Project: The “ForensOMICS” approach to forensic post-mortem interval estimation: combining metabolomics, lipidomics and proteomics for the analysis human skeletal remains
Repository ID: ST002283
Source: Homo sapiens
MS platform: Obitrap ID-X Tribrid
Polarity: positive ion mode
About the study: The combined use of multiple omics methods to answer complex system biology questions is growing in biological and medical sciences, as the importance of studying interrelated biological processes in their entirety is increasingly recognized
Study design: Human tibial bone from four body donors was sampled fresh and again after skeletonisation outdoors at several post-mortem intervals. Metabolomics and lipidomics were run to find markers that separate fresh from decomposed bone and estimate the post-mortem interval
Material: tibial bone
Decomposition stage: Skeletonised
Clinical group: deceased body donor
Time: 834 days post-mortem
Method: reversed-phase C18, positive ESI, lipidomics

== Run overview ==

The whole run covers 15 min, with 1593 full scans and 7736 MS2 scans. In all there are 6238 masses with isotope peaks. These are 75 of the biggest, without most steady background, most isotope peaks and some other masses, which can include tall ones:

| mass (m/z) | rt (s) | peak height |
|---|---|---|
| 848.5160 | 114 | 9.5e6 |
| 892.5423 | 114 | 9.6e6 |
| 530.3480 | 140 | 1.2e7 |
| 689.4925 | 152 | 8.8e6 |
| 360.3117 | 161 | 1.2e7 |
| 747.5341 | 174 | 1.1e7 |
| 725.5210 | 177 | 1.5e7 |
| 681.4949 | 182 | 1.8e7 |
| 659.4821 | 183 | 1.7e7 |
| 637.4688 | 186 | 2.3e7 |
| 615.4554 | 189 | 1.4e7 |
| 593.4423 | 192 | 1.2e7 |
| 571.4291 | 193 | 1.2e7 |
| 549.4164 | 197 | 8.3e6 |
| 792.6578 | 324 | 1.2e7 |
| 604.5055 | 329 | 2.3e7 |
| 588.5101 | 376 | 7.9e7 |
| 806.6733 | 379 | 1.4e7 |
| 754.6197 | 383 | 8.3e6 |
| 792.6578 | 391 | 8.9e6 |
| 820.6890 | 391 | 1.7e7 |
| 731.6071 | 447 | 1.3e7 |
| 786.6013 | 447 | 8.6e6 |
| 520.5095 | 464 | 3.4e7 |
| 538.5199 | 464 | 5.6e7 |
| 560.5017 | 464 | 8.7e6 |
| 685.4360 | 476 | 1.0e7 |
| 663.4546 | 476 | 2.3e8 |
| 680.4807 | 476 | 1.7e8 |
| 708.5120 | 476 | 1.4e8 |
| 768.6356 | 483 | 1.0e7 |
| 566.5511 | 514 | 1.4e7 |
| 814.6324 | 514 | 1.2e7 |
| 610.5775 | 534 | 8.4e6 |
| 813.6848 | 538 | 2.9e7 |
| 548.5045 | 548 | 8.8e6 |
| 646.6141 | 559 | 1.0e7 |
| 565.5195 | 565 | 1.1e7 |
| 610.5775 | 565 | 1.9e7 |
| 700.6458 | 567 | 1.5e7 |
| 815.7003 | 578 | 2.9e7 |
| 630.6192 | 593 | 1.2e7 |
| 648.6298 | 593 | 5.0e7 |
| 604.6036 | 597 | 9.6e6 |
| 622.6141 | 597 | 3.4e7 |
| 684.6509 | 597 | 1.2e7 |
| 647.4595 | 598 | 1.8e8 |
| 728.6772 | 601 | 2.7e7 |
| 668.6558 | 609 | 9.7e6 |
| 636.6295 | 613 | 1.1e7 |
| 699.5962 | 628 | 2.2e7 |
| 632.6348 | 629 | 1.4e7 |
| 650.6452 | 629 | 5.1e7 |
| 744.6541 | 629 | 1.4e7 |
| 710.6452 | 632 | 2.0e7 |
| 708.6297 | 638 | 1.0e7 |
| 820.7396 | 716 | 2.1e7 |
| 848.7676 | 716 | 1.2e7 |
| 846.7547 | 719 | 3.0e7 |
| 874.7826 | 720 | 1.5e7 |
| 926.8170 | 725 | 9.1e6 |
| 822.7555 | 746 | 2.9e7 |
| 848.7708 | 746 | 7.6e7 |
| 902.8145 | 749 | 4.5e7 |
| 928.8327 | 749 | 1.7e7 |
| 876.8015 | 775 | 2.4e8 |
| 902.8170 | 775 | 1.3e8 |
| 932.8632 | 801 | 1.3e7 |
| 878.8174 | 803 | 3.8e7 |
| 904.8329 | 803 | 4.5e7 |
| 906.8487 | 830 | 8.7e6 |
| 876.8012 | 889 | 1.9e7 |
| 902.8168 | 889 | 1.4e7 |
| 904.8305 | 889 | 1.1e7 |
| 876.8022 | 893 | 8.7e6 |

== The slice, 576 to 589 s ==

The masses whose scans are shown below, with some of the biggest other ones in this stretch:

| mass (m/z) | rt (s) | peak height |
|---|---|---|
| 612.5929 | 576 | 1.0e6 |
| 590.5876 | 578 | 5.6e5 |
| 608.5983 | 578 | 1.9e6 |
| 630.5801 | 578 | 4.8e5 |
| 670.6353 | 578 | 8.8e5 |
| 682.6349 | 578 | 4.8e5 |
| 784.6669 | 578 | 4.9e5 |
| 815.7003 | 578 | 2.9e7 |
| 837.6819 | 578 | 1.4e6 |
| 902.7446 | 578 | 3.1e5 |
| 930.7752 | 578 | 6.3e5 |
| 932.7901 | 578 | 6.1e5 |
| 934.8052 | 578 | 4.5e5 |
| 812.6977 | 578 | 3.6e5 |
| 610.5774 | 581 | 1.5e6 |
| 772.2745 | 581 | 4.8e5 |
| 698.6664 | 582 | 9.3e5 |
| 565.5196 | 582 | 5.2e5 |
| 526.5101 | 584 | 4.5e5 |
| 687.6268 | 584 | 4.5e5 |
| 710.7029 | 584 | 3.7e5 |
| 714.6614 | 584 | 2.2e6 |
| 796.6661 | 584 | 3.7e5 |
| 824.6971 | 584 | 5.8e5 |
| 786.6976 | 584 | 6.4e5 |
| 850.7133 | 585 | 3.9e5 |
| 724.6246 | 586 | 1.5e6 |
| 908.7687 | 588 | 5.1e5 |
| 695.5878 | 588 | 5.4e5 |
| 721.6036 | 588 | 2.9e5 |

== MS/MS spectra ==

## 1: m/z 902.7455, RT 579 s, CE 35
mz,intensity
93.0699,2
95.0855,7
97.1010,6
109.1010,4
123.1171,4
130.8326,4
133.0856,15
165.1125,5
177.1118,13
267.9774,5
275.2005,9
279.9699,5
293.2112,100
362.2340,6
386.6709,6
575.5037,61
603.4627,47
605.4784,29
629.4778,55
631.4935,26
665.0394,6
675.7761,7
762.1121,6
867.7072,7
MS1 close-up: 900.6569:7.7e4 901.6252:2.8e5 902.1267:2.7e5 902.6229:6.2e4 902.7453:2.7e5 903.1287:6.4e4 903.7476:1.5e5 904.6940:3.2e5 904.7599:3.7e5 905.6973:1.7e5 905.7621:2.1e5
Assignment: Best ion formula, uncertain: C55H100NO8+. The spectrum may be mixed.
Assigned peaks: 95.0855 C7H11+; 97.1010 C7H13+; 123.1171 C9H15+; 165.1125 C7H17O4+; 275.2005 C18H27O2+; 293.2112 C18H29O3+; 575.5037 C37H67O4+; 603.4627 C37H63O6+; 605.4784 C37H65O6+; 629.4778 C39H65O6+; 631.4935 C39H67O6+; 867.7072 C55H95O7+ (H2O + NH3 lost)

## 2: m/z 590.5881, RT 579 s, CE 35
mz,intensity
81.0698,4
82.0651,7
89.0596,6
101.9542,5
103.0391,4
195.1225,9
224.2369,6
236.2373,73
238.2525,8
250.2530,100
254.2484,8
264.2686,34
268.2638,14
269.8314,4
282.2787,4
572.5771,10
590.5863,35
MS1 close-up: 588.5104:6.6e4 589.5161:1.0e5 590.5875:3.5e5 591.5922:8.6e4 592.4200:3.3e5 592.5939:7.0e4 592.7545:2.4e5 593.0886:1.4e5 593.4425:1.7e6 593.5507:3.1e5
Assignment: Ion formula C39H76NO2+; adduct and structure open. (p = 0.99).
Assigned peaks: 81.0698 C6H9+; 82.0651 C5H8N+; 224.2369 C15H30N+; 236.2373 C16H30N+; 238.2525 C16H32N+; 250.2530 C17H32N+; 254.2484 C16H32NO+; 264.2686 C18H34N+; 268.2638 C17H34NO+; 282.2787 C18H36NO+; 572.5771 C39H74NO+ (H2O lost); 590.5863 C39H76NO2+ (precursor)

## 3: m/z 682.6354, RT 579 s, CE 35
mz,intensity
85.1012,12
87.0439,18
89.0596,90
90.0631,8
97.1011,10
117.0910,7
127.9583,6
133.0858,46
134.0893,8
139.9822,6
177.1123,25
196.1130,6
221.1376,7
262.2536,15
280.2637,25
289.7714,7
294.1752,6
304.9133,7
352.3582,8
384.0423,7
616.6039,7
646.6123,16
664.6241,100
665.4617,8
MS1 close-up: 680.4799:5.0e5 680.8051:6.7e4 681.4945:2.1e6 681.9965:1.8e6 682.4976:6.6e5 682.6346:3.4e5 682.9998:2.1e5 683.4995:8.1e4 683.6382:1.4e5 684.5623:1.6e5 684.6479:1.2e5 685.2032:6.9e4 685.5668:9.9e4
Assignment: C42H84NO5+; most likely C42H83NO5 as [M+H]+. No structure assigned. (p = 0.96). Class: Sphingolipids.
Assigned peaks: 85.1012 C6H13+; 87.0439 C4H7O2+; 97.1011 C7H13+; 117.0910 C6H13O2+; 262.2536 C18H32N+; 280.2637 C18H34NO+; 352.3582 C23H46NO+; 616.6039 C41H78NO2+; 646.6123 C42H80NO3+ (2 H2O lost); 664.6241 C42H82NO4+ (H2O lost)

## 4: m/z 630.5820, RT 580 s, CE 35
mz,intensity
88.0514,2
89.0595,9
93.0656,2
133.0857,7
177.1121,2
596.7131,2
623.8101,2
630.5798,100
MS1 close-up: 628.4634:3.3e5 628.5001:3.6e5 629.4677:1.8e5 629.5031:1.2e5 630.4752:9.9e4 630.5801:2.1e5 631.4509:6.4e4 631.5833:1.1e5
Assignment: Tentatively the lipid Cer 39:1;O2 (C39H77NO3, [M+Na]+). Another ion of the same compound would help confirm this. (p = 0.83)

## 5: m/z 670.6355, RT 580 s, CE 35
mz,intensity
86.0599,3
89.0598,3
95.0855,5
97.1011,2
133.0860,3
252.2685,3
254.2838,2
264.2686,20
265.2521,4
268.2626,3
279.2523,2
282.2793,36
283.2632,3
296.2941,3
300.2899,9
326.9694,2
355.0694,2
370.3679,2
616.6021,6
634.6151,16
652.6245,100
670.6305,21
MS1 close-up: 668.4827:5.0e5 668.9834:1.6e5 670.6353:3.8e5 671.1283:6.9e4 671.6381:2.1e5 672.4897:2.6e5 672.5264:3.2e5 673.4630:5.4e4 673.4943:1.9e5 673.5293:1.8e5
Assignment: C41H84NO5+; most likely C41H83NO5 as [M+H]+. No structure assigned. (p = 0.97).
Assigned peaks: 95.0855 C7H11+; 264.2686 C18H34N+; 282.2793 C18H36NO+; 300.2899 C18H38NO2+; 616.6021 C41H78NO2+ (3 H2O lost); 634.6151 C41H80NO3+ (2 H2O lost); 652.6245 C41H82NO4+ (H2O lost); 670.6305 C41H84NO5+ (precursor)

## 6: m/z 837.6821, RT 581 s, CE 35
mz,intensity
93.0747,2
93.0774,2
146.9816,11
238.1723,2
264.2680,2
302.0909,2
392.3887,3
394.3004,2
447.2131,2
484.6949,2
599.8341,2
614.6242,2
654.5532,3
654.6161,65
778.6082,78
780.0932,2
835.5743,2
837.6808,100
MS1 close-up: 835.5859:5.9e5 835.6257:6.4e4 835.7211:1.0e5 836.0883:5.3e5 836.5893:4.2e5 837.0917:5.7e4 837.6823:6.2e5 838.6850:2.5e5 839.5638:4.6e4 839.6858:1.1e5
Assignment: Probably SM 42:1;O2, C47H95N2O6P, as [M+Na]+. (p = 0.84).
Assigned peaks: 146.9816 C2H5NaO4P+; 778.6082 C44H86NNaO6P+ (C3H9N lost); 837.6808 C47H95N2NaO6P+ (precursor)

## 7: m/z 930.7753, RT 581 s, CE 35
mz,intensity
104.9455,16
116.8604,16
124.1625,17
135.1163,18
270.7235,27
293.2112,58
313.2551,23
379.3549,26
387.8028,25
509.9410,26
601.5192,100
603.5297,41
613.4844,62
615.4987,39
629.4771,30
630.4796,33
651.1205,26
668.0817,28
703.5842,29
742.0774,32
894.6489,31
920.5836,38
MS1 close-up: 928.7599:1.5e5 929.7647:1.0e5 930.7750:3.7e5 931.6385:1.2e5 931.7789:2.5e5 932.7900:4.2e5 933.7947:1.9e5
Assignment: Best ion formula, uncertain: C57H104NO8+. A better scan would help confirm this.

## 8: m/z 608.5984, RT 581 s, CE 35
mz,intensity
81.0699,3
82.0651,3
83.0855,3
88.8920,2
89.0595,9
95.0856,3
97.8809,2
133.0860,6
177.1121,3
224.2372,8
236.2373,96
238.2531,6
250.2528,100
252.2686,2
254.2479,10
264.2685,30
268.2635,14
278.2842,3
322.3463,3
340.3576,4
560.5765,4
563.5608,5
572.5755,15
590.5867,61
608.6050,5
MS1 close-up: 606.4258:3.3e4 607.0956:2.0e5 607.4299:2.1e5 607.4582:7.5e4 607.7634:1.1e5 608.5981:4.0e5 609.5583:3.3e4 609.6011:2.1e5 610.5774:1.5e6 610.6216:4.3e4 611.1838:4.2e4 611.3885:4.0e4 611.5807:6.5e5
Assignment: Appears at about the same time as scan 4, and together they fit one molecule, C39H77NO3, as [M+Na]+ there and [M+H]+ here. That would make the ion C39H78NO3+.
Assigned peaks: 224.2372 C15H30N+; 236.2373 C16H30N+; 238.2531 C16H32N+; 250.2528 C17H32N+; 254.2479 C16H32NO+; 264.2685 C18H34N+; 268.2635 C17H34NO+; 340.3576 C22H46NO+; 560.5765 C38H74NO+ (CH4O2 lost); 572.5755 C39H74NO+ (2 H2O lost); 590.5867 C39H76NO2+ (H2O lost)

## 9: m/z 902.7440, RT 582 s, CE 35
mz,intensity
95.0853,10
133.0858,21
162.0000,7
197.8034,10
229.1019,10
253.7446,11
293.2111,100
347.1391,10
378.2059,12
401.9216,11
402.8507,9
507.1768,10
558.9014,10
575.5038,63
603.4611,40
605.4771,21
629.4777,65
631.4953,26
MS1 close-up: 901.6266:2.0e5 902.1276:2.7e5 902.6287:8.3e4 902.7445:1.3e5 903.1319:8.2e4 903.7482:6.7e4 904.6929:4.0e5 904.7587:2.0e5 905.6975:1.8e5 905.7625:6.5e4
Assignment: Best ion formula, uncertain: C55H100NO8+. The spectrum may be mixed.
Assigned peaks: 95.0853 C7H11+; 229.1019 C18H13+; 293.2111 C18H29O3+; 378.2059 C24H28NO3+; 575.5038 C37H67O4+; 603.4611 C37H63O6+; 605.4771 C37H65O6+; 629.4777 C39H65O6+; 631.4953 C39H67O6+

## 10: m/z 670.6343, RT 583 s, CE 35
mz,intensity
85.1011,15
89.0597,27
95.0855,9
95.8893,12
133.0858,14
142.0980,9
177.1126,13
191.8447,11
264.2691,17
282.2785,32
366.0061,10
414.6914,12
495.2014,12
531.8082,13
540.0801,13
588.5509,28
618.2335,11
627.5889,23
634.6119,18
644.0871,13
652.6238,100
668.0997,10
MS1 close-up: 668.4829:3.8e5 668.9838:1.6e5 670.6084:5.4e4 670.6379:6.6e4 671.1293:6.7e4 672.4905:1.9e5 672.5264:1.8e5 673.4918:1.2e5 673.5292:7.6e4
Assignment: Probably Cer 41:0;O4, C41H83NO5, as [M+H]+. (p = 0.71) The spectrum may be mixed.
Assigned peaks: 85.1011 C6H13+; 95.0855 C7H11+; 264.2691 C18H34N+; 282.2785 C18H36NO+; 634.6119 C41H80NO3+ (2 H2O lost); 652.6238 C41H82NO4+ (H2O lost)

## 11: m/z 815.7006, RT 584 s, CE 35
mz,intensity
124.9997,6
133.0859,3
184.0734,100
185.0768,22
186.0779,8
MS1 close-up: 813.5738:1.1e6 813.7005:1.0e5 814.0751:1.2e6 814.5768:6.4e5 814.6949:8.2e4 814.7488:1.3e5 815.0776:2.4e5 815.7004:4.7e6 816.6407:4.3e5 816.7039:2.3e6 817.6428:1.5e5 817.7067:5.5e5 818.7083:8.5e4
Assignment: Elutes with scan 6, and together they fit one molecule, C47H95N2O6P, as [M+Na]+ there and [M+H]+ here. Fragments are those of a sphingomyelin. Mass fits SM 42:1;O2, C47H95N2O6P, as [M+H]+.
Assigned peaks: 124.9997 C2H6O4P+; 184.0734 C5H15NO4P+

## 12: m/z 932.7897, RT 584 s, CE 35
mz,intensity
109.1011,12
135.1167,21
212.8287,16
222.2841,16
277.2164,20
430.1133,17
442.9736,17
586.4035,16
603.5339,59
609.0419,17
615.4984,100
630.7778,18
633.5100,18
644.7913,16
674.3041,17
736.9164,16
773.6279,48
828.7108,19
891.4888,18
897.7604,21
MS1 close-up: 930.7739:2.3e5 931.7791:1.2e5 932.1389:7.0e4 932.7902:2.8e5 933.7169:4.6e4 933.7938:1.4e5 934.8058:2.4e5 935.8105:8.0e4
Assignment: Best ion formula, uncertain: C57H106NO8+.
Assigned peaks: 109.1011 C8H13+; 135.1167 C10H15+; 277.2164 C18H29O2+; 603.5339 C39H71O4+; 615.4984 C39H67O5+; 633.5100 C39H69O6+; 773.6279 C48H85O7+

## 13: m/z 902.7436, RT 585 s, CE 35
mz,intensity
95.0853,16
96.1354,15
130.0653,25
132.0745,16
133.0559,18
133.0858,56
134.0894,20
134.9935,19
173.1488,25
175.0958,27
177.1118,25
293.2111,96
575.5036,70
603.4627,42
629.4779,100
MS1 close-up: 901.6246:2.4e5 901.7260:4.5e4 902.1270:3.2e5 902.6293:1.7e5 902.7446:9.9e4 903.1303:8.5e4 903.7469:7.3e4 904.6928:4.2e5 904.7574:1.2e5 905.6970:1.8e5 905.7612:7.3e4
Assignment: Ion formula C55H100NO8+; adduct and structure open. (p = 0.98).
Assigned peaks: 95.0853 C7H11+; 175.0958 C8H15O4+; 293.2111 C18H29O3+; 575.5036 C37H67O4+; 603.4627 C37H63O6+; 629.4779 C39H65O6+

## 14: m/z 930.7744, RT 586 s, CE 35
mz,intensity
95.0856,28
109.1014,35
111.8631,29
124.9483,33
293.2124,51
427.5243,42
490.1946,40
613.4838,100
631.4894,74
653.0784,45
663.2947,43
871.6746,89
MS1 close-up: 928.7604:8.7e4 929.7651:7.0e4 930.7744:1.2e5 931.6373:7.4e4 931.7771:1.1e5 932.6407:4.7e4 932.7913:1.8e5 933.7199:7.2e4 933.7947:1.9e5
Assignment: Best ion formula, uncertain: C57H104NO8+. A better scan would help confirm this.

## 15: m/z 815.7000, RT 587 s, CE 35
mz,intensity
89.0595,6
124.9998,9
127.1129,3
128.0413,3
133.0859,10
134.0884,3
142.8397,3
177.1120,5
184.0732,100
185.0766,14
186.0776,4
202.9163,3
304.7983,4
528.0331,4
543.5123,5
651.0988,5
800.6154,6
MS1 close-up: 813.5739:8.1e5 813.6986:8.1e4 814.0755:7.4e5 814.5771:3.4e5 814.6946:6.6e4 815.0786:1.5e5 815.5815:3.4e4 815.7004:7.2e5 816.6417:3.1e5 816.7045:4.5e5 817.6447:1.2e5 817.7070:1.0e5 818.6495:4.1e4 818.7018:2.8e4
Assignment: Comes out with scan 6, and together they fit one molecule, C47H95N2O6P, as [M+Na]+ there and [M+H]+ here. SM 42:1;O2, C47H95N2O6P, [M+H]+; sphingomyelin by its class-specific fragments.
Assigned peaks: 124.9998 C2H6O4P+; 184.0732 C5H15NO4P+

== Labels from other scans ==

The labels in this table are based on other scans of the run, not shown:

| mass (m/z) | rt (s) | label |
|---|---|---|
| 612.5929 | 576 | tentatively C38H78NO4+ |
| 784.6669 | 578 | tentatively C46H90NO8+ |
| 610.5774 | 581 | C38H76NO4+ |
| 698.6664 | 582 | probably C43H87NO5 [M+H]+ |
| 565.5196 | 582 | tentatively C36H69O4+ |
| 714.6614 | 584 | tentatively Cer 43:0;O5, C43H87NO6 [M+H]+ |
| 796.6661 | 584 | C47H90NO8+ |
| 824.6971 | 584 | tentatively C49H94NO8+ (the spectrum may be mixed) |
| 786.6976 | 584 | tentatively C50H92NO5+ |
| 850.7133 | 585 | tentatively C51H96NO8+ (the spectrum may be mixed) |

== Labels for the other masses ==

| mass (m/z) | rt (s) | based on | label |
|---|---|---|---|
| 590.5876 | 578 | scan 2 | C39H76NO2+ |
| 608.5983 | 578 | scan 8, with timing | probably [M+H]+ of the molecule that gives 630.5801 (tentatively Cer 39:1;O2) |
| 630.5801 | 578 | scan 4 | tentatively Cer 39:1;O2, C39H77NO3 [M+Na]+ |
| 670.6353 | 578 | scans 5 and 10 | likely Cer 41:0;O4, C41H83NO5 [M+H]+ (the spectrum may be mixed) |
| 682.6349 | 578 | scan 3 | probably C42H83NO5 [M+H]+ |
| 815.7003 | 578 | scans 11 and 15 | SM 42:1;O2, C47H95N2O6P [M+H]+ |
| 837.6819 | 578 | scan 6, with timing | probably [M+Na]+ of the molecule that gives 815.7003 (SM 42:1;O2) |
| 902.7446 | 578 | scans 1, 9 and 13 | tentatively C55H100NO8+ (the spectrum may be mixed) |
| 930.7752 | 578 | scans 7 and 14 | tentatively C57H104NO8+ |
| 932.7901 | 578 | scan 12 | tentatively C57H106NO8+ |
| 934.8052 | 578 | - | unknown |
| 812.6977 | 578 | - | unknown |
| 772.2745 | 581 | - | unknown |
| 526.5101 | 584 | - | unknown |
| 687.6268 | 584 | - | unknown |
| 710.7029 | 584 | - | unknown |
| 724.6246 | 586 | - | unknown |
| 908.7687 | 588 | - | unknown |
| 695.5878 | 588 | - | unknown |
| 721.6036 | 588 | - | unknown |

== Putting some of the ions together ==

- At 578 s, 2 masses probably come from one molecule, SM 42:1;O2 (C47H95N2O6P): 815.7003 [M+H]+ and 837.6819 [M+Na]+.
- At 578 s, 2 masses probably come from one molecule, tentatively Cer 39:1;O2 (C39H77NO3): 630.5801 [M+Na]+ and 608.5983 [M+H]+.